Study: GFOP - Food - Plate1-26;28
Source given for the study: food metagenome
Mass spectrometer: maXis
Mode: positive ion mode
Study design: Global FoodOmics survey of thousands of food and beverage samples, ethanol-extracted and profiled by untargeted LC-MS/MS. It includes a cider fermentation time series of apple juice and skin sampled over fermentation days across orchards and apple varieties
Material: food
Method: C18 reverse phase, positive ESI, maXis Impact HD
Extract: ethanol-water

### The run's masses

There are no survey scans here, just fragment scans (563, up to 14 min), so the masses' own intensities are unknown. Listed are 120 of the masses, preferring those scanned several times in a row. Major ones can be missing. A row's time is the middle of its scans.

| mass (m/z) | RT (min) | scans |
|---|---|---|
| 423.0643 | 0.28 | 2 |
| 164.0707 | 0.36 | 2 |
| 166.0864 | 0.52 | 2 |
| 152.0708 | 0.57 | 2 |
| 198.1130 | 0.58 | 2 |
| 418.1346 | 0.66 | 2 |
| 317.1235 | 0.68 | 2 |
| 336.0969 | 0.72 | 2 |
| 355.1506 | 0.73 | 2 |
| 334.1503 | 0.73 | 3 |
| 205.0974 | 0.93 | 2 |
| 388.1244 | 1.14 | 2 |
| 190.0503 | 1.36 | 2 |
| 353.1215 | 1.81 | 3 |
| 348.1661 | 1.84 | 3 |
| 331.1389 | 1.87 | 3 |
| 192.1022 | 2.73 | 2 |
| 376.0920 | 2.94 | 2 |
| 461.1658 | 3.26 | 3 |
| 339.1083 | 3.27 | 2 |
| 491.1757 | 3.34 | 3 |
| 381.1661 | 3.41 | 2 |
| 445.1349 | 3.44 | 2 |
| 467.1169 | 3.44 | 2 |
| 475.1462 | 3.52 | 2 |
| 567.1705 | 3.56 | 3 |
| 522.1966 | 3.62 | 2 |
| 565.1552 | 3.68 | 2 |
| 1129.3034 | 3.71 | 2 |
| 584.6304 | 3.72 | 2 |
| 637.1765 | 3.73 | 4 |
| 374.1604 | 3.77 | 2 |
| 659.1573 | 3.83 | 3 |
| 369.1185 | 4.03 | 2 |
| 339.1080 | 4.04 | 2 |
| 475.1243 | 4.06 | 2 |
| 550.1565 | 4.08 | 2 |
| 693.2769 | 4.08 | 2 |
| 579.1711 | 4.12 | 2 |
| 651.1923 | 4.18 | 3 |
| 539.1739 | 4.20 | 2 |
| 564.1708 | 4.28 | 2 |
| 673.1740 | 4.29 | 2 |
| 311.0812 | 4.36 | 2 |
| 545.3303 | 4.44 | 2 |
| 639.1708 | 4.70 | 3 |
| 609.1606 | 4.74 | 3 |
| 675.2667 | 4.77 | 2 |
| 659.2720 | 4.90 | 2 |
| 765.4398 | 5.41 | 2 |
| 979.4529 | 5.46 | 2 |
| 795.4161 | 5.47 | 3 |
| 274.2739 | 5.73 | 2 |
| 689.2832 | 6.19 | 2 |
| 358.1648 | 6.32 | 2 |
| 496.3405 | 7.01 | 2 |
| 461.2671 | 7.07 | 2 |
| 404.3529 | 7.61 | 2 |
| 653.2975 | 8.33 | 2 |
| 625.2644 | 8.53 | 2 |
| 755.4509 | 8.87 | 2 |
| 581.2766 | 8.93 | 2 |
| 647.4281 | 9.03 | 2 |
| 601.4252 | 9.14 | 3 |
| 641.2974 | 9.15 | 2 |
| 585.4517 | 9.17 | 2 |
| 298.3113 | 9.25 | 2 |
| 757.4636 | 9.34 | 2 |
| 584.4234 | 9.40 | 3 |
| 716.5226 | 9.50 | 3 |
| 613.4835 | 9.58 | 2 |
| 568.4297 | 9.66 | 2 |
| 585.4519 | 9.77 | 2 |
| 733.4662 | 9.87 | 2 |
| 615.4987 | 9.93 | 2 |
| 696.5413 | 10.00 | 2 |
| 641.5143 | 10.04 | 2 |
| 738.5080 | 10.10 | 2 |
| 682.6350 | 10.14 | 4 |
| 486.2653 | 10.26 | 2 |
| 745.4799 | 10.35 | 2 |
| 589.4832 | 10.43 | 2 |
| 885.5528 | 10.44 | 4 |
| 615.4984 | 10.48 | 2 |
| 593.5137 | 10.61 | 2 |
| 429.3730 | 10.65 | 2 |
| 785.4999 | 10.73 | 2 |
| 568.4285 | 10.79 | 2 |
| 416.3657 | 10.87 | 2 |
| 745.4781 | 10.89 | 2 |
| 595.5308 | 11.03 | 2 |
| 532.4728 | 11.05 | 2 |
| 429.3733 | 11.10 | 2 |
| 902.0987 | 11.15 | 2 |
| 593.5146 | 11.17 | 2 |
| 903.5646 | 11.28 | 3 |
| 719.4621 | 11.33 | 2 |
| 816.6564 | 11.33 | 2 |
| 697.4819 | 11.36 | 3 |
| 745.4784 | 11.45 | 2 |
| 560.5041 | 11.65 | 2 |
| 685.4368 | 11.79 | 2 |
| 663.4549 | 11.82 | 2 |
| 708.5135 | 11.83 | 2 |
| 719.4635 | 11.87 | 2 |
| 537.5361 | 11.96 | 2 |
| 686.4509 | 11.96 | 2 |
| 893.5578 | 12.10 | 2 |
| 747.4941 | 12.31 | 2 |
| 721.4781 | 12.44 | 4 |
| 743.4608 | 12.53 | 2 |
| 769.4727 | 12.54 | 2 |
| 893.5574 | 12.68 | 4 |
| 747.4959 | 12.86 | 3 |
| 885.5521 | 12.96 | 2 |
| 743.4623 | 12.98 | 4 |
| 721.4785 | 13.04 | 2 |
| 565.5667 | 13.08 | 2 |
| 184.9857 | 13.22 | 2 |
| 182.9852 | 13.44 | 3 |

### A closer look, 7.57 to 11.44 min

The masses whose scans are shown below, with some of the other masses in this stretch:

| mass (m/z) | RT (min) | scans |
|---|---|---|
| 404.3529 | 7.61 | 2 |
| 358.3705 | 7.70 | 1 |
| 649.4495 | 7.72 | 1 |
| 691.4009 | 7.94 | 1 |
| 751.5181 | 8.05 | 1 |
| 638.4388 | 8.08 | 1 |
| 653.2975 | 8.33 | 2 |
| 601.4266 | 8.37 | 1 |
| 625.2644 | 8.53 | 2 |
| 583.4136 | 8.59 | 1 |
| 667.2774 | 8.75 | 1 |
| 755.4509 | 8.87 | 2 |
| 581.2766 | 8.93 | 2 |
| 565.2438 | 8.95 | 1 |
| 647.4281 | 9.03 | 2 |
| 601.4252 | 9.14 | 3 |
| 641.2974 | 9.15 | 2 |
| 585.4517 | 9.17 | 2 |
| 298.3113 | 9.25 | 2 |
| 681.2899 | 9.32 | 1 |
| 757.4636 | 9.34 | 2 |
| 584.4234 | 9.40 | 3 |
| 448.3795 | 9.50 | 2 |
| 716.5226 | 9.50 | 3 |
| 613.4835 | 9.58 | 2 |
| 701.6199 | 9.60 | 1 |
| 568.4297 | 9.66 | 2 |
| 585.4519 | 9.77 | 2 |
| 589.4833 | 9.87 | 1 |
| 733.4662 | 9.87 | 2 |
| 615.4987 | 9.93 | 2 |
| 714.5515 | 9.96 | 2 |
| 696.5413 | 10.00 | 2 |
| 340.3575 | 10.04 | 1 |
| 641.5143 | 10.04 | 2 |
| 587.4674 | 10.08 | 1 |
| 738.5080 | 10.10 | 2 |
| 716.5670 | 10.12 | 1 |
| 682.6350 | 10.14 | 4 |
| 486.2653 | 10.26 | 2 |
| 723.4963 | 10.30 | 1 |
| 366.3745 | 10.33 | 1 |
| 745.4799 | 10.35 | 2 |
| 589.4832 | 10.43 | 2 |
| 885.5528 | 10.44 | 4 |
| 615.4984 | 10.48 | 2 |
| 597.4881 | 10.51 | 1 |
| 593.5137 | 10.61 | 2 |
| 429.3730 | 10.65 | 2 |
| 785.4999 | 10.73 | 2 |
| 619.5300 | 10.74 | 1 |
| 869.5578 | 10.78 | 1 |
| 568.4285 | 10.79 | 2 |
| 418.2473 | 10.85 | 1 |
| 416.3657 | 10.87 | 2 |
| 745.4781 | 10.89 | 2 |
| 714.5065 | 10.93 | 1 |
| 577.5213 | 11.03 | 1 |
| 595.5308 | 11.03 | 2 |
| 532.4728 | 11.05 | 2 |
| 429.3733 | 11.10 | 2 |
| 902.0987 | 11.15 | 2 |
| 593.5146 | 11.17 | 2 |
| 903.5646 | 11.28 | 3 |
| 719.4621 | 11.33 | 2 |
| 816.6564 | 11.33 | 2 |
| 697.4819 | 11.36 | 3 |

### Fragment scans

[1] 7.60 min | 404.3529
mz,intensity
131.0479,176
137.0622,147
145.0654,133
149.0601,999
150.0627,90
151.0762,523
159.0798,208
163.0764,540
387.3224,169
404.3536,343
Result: The ion is best explained as C26H46NO2+.
Assigned peaks:
404.3536 precursor
163.0764 C10H11O2+
159.0798 C11H11O+
151.0762 C9H11O2+
149.0601 C9H9O2+
145.0654 C10H9O+

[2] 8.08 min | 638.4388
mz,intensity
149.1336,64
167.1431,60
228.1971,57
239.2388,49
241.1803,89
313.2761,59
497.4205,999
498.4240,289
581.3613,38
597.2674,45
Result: Precursor loses C2H8NO4P to 497.4205. By mass alone: 167.1431 C11H19O+.

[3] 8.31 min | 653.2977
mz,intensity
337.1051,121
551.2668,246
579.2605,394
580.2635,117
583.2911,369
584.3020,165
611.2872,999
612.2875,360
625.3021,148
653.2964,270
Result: Precursor loses CO to 625.3021, C2H2O to 611.2872.

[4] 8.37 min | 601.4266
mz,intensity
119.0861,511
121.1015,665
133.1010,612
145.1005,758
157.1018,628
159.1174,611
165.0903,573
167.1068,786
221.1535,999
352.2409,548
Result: The ion is C40H57O4+.
Assigned peaks:
352.2409 C24H32O2+•
221.1535 C14H21O2+
167.1068 C10H15O2+
165.0903 C10H13O2+
159.1174 C12H15+
157.1018 C12H13+
145.1005 C11H13+
133.1010 C10H13+
121.1015 C9H13+
119.0861 C9H11+

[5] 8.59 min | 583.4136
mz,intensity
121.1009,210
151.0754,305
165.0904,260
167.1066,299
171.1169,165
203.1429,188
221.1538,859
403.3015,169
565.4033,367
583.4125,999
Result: C40H55O3+; most likely C40H54O3 as [M+H]+. No structure assigned. Class: Prenol lipids.
Assigned peaks:
583.4125 precursor
565.4033 C40H53O2+ (loss of H2O)
221.1538 C14H21O2+
203.1429 C14H19O+
171.1169 C13H15+
167.1066 C10H15O2+
165.0904 C10H13O2+
151.0754 C9H11O2+
121.1009 C9H13+

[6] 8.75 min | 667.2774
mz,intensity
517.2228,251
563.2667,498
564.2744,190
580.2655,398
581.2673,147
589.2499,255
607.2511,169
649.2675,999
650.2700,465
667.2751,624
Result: C37H39N4O8+; most likely C37H38N4O8 as [M+H]+. No structure assigned.
Structure candidates for C37H38N4O8 [M+H]+, most likely first:
C=CC1=C(C)C2=NC1=CC1=NC(=C(CC)C1=CO)C=C1N=C3C(=C1C)C(=O)OC(O)(C(=O)OC)C3=C1NC(=C2)C(C)C1CCC(=O)OCC 13%
something else 87%
Assigned peaks:
667.2751 precursor
649.2675 C37H37N4O7+ (loss of H2O)
564.2744 C36H38NO5+ (loss of CHN3O3)

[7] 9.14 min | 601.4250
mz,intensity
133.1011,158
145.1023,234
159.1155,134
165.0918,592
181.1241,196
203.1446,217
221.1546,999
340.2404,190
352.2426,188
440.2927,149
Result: The ion is C40H57O4+. Class: Prenol lipids.
Assigned peaks:
440.2927 C28H40O4+•
340.2404 C23H32O2+•
221.1546 C14H21O2+
165.0918 C10H13O2+
133.1011 C10H13+

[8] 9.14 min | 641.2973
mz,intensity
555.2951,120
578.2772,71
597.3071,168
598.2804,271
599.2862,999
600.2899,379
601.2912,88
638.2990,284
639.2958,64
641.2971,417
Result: Precursor loses C2H2O to 599.2862, CO2 to 597.3071, C3H2O3 to 555.2951.

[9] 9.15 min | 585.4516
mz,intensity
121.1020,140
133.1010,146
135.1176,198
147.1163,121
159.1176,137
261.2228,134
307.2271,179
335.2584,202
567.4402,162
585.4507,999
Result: Ion formula probably C37H61O5+.
Assigned peaks:
585.4507 precursor
567.4402 C37H59O4+ (loss of H2O)
335.2584 C21H35O3+
307.2271 C19H31O3+
159.1176 C12H15+
147.1163 C11H15+
135.1176 C10H15+
133.1010 C10H13+
121.1020 C9H13+

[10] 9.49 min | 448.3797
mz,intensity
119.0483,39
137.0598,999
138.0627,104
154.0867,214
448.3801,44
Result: C28H50NO3+; most likely C28H49NO3 as [M+H]+. No structure assigned.
Structure candidates for C28H49NO3 [M+H]+, most likely first:
N-[2-(3,4-dihydroxyphenyl)ethyl]icosanamide, CCCCCCCCCCCCCCCCCCCC(=O)NCCc1ccc(O)c(O)c1 (in silico) 22%
something else 78%
Assigned peaks:
448.3801 precursor
154.0867 C8H12NO2+
137.0598 C8H9O2+

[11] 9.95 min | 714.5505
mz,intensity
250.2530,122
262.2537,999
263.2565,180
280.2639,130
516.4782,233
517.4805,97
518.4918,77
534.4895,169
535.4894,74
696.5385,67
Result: Tentatively the lipid HexCer 34:2;O3 (C40H75NO9, [M+H]+).
Assigned peaks:
696.5385 C40H74NO8+ (loss of H2O)
535.4894 C38H63O+
534.4895 C34H64NO3+ (loss of C6H12O6)
518.4918 C34H64NO2+ (loss of C6H12O7)
516.4782 C34H62NO2+ (loss of C6H14O7)
280.2639 C18H34NO+
262.2537 C18H32N+
250.2530 C17H32N+

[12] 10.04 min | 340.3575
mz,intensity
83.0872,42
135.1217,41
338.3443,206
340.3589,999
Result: The ion is C22H46NO+. A better scan would help confirm this.

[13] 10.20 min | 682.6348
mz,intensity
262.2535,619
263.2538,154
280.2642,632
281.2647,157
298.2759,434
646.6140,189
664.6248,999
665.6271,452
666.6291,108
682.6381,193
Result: C42H84NO5+; most likely C42H83NO5 as [M+H]+. No structure assigned. A better scan would help confirm this.
Assigned peaks:
682.6381 precursor
664.6248 C42H82NO4+ (loss of H2O)
646.6140 C42H80NO3+ (loss of 2 H2O)
280.2642 C18H34NO+
262.2535 C18H32N+

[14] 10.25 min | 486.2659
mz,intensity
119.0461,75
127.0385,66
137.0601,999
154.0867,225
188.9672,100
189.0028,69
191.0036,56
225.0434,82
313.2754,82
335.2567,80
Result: By mass alone: 154.0867 C8H12NO2+, 137.0601 C8H9O2+.

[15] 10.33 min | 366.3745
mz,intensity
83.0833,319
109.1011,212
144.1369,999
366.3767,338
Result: The ion is C24H48NO+. A better scan would help confirm this.

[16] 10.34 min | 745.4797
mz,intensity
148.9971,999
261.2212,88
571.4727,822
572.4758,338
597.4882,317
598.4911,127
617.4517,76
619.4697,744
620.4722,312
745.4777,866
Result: Ion formula probably C41H71NaO8P+.
Assigned peaks:
745.4777 precursor
597.4882 C39H65O4+ (loss of C2H6NaO4P)
571.4727 C37H63O4+ (loss of C4H8NaO4P)
261.2212 C18H29O+
148.9971 C2H7NaO4P+

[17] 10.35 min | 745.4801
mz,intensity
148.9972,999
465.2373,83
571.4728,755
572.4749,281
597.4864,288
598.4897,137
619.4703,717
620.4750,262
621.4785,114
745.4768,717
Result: Ion formula probably C41H71NaO8P+.
Assigned peaks:
745.4768 precursor
571.4728 C37H63O4+ (loss of C4H8NaO4P)
465.2373 C23H39NaO6P+
148.9972 C2H7NaO4P+

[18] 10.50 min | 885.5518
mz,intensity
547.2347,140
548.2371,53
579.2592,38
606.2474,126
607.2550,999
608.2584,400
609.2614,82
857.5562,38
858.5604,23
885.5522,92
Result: C55H73N4O6+; most likely C55H72N4O6 as [M+H]+. No structure assigned.
Assigned peaks:
885.5522 precursor
607.2550 C35H35N4O6+
606.2474 C35H34N4O6+•
547.2347 C33H31N4O4+

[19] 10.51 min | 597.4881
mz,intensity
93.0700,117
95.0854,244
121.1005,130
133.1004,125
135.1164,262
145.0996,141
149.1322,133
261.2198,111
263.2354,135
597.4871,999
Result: C39H65O4+; most likely C39H66O5 as [M+H-H2O]+. No structure assigned. Class: Glycerolipids.
Assigned peaks:
597.4871 precursor
149.1322 C11H17+
135.1164 C10H15+
133.1004 C10H13+
121.1005 C9H13+
95.0854 C7H11+
93.0700 C7H9+

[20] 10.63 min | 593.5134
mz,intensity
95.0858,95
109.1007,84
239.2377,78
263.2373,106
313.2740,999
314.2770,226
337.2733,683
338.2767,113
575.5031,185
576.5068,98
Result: Ion formula probably C37H69O5+.
Assigned peaks:
575.5031 C37H67O4+ (loss of H2O)
337.2733 C21H37O3+
313.2740 C19H37O3+
263.2373 C18H31O+
239.2377 C16H31O+
109.1007 C8H13+
95.0858 C7H11+

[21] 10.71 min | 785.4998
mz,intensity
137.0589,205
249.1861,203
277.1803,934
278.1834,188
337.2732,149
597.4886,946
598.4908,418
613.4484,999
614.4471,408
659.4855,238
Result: Unknown.

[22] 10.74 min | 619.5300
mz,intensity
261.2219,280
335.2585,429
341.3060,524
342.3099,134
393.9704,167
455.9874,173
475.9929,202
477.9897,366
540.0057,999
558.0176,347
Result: The ion is C39H71O5+. Much of the strong signal is not assigned to this ion.

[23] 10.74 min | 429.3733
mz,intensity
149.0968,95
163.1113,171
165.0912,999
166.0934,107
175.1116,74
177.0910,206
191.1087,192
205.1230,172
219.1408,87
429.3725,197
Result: C29H49O2+; most likely C29H48O2 as [M+H]+. No structure assigned. Class: Prenol lipids.
Assigned peaks:
429.3725 precursor
205.1230 C13H17O2+
177.0910 C11H13O2+
175.1116 C12H15O+
165.0912 C10H13O2+
163.1113 C11H15O+
149.0968 C10H13O+

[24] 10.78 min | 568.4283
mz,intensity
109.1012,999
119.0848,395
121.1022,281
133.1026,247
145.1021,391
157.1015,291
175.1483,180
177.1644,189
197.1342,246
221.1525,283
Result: By mass alone: 157.1015 C12H13+, 109.1012 C8H13+.

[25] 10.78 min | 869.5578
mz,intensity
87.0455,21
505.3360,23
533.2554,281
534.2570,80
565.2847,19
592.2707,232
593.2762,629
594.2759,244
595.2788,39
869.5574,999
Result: Ion formula probably C47H82O12P+. This ion alone may not settle the call.

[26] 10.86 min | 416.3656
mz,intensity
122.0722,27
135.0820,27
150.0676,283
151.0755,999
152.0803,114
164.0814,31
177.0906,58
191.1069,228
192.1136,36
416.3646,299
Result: Tentative formulas, best first: C24H51NO2P+, score 0.13.

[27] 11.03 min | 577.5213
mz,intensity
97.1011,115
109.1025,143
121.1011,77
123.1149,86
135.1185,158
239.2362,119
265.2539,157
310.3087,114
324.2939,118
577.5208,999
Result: Ion formula probably C37H69O4+.

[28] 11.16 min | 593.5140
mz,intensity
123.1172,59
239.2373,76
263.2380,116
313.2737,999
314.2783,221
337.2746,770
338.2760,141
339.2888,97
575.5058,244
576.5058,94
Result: Ion formula probably C37H69O5+.
Assigned peaks:
575.5058 C37H67O4+ (loss of H2O)
339.2888 C21H39O3+
337.2746 C21H37O3+
313.2737 C19H37O3+
263.2380 C18H31O+
239.2373 C16H31O+
123.1172 C9H15+

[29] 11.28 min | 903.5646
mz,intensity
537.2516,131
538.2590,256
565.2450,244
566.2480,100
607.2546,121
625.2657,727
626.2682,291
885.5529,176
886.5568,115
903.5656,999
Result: Tentatively C=Cc1c(C)c2cc3nc(c4c5nc(cc6[nH]c(cc1[nH]2)c(C)c6CC)C(C)=C5C(=O)OC4(O)C(=O)OC)C(CCC(=O)OCC=C(C)CCCC(C)CCCC(C)CCCC(C)C)C3C or a related isomer (C55H74N4O7, [M+H]+). A better scan would help confirm this.
Assigned peaks:
903.5656 precursor
886.5568 C55H74N4O6+•
885.5529 C55H73N4O6+ (loss of H2O)
625.2657 C35H37N4O7+
607.2546 C35H35N4O6+
565.2450 C33H33N4O5+
538.2590 C34H36NO5+

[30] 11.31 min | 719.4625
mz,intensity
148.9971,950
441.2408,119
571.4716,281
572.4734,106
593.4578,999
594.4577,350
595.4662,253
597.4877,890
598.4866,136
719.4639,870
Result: Ion formula probably C39H69NaO8P+.
Assigned peaks:
719.4639 precursor
597.4877 C37H66NaO4+ (loss of C2H3O4P)
441.2408 C23H38O6P+
148.9971 C2H7NaO4P+

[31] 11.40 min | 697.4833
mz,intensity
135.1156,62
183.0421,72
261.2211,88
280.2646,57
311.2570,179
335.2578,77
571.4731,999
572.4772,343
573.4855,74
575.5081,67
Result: Tentatively CCC=CCC=CCC=CCCCCCCCC(=O)OC(COC(=O)CCCCCCCC=CCCCCCC)COP(=O)(O)OCC or a related isomer (C39H69O8P, [M+H]+). Class: Glycerophospholipids.
Structure candidates for C39H69O8P [M+H]+, most likely first:
CCC=CCC=CCC=CCCCCCCCC(=O)OC(COC(=O)CCCCCCCC=CCCCCCC)COP(=O)(O)OCC 24%
CCC=CCC=CCC=CCCCCCCCC(=O)OCC(COP(=O)(O)OCC)OC(=O)CCCCCCCC=CCCCCCC (in silico) 5%
something else 71%
Assigned peaks:
573.4855 C37H65O4+ (loss of C2H5O4P)
571.4731 C37H63O4+ (loss of C2H7O4P)
335.2578 C21H35O3+
311.2570 C19H35O3+
261.2211 C18H29O+
183.0421 C5H12O5P+

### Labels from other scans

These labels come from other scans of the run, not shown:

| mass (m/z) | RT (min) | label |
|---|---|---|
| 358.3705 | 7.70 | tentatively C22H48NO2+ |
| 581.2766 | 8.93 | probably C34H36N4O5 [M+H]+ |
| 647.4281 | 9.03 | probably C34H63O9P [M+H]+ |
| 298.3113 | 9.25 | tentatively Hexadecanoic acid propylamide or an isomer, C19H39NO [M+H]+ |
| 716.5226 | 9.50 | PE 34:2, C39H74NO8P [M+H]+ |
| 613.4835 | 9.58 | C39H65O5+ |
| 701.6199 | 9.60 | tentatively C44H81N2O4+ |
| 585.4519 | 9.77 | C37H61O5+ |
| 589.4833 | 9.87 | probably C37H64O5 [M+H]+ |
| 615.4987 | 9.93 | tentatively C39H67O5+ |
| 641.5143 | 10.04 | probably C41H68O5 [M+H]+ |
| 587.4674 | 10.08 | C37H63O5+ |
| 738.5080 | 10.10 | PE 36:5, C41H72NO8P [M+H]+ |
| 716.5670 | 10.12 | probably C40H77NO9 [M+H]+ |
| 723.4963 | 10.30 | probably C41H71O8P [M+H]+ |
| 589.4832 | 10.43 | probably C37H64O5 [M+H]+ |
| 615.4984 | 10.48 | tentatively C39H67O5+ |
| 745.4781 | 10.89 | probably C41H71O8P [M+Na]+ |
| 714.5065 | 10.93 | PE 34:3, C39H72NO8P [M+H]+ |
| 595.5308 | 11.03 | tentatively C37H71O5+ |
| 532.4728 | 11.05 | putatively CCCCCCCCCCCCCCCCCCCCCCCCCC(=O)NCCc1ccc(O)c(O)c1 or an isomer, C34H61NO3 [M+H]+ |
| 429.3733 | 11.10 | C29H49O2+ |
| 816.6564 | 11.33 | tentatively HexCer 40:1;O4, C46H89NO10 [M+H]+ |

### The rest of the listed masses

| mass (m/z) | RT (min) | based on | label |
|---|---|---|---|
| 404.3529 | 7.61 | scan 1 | C26H46NO2+ |
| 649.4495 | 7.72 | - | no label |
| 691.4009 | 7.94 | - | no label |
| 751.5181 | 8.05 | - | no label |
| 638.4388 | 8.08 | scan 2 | no label |
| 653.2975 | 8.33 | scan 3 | no label |
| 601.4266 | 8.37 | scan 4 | C40H57O4+ |
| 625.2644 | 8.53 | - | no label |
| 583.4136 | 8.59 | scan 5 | probably C40H54O3 [M+H]+ |
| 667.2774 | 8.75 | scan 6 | probably C37H38N4O8 [M+H]+ |
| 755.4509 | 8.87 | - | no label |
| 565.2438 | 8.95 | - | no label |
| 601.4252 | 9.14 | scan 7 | C40H57O4+ |
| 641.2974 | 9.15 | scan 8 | no label |
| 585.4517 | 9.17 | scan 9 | tentatively C37H61O5+ |
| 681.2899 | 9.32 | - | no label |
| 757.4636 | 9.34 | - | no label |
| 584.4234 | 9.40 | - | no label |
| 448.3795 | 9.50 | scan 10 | probably C28H49NO3 [M+H]+ |
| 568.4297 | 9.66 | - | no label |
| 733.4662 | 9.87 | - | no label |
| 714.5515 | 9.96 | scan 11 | tentatively HexCer 34:2;O3, C40H75NO9 [M+H]+ |
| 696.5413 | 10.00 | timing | probably [M+H-H2O]+ of the molecule that gives 714.5515 (tentatively HexCer 34:2;O3) |
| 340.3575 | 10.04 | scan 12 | probably C22H46NO+ |
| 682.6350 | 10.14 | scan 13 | probably C42H83NO5 [M+H]+ |
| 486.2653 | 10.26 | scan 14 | no label |
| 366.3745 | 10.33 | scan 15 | probably C24H48NO+ |
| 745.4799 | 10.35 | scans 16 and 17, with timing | probably [M+Na]+ of the molecule that gives 723.4963 (C41H71O8P) |
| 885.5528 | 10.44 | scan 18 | probably C55H72N4O6 [M+H]+ |
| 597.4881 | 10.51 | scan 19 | probably C39H66O5 [M+H-H2O]+ |
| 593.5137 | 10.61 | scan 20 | tentatively C37H69O5+ |
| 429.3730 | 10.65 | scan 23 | probably C29H48O2 [M+H]+ |
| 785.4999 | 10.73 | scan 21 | no label |
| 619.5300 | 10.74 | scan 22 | probably C39H71O5+ (the spectrum may be mixed) |
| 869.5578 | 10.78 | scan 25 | tentatively C47H82O12P+ |
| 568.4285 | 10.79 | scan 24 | no label |
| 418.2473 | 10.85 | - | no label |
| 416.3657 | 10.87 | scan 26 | no label |
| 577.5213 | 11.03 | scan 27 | tentatively C37H69O4+ |
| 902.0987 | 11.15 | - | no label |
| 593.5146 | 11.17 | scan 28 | tentatively C37H69O5+ |
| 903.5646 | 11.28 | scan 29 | tentatively C=Cc1c(C)c2cc3nc(c4c5nc(cc6[nH]c(cc1[nH]2)c(C)c6CC)C(C)=C5C(=O)OC4(O)C(=O)OC)C(CCC(=O)OCC=C(C)CCCC(C)CCCC(C)CCCC(C)C)C3C or an isomer, C55H74N4O7 [M+H]+ |
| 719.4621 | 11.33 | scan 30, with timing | probably [M+Na]+ of the molecule that gives 697.4819 (C39H69O8P) |
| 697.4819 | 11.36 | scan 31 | tentatively CCC=CCC=CCC=CCCCCCCCC(=O)OC(COC(=O)CCCCCCCC=CCCCCCC)COP(=O)(O)OCC or an isomer, C39H69O8P [M+H]+ |

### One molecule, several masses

- At 9.96 min, 2 masses probably come from one molecule, tentatively HexCer 34:2;O3 (C40H75NO9): 714.5515 [M+H]+ and 696.5413 [M+H-H2O]+.
- At 10.30 min, 2 masses probably come from one molecule, C41H71O8P: 723.4963 [M+H]+ and 745.4799 [M+Na]+.
- At 11.36 min, 2 masses probably come from one molecule, tentatively CCC=CCC=CCC=CCCCCCCCC(=O)OC(COC(=O)CCCCCCCC=CCCCCCC)COP(=O)(O)OCC or an isomer (C39H69O8P): 697.4819 [M+H]+ and 719.4621 [M+Na]+.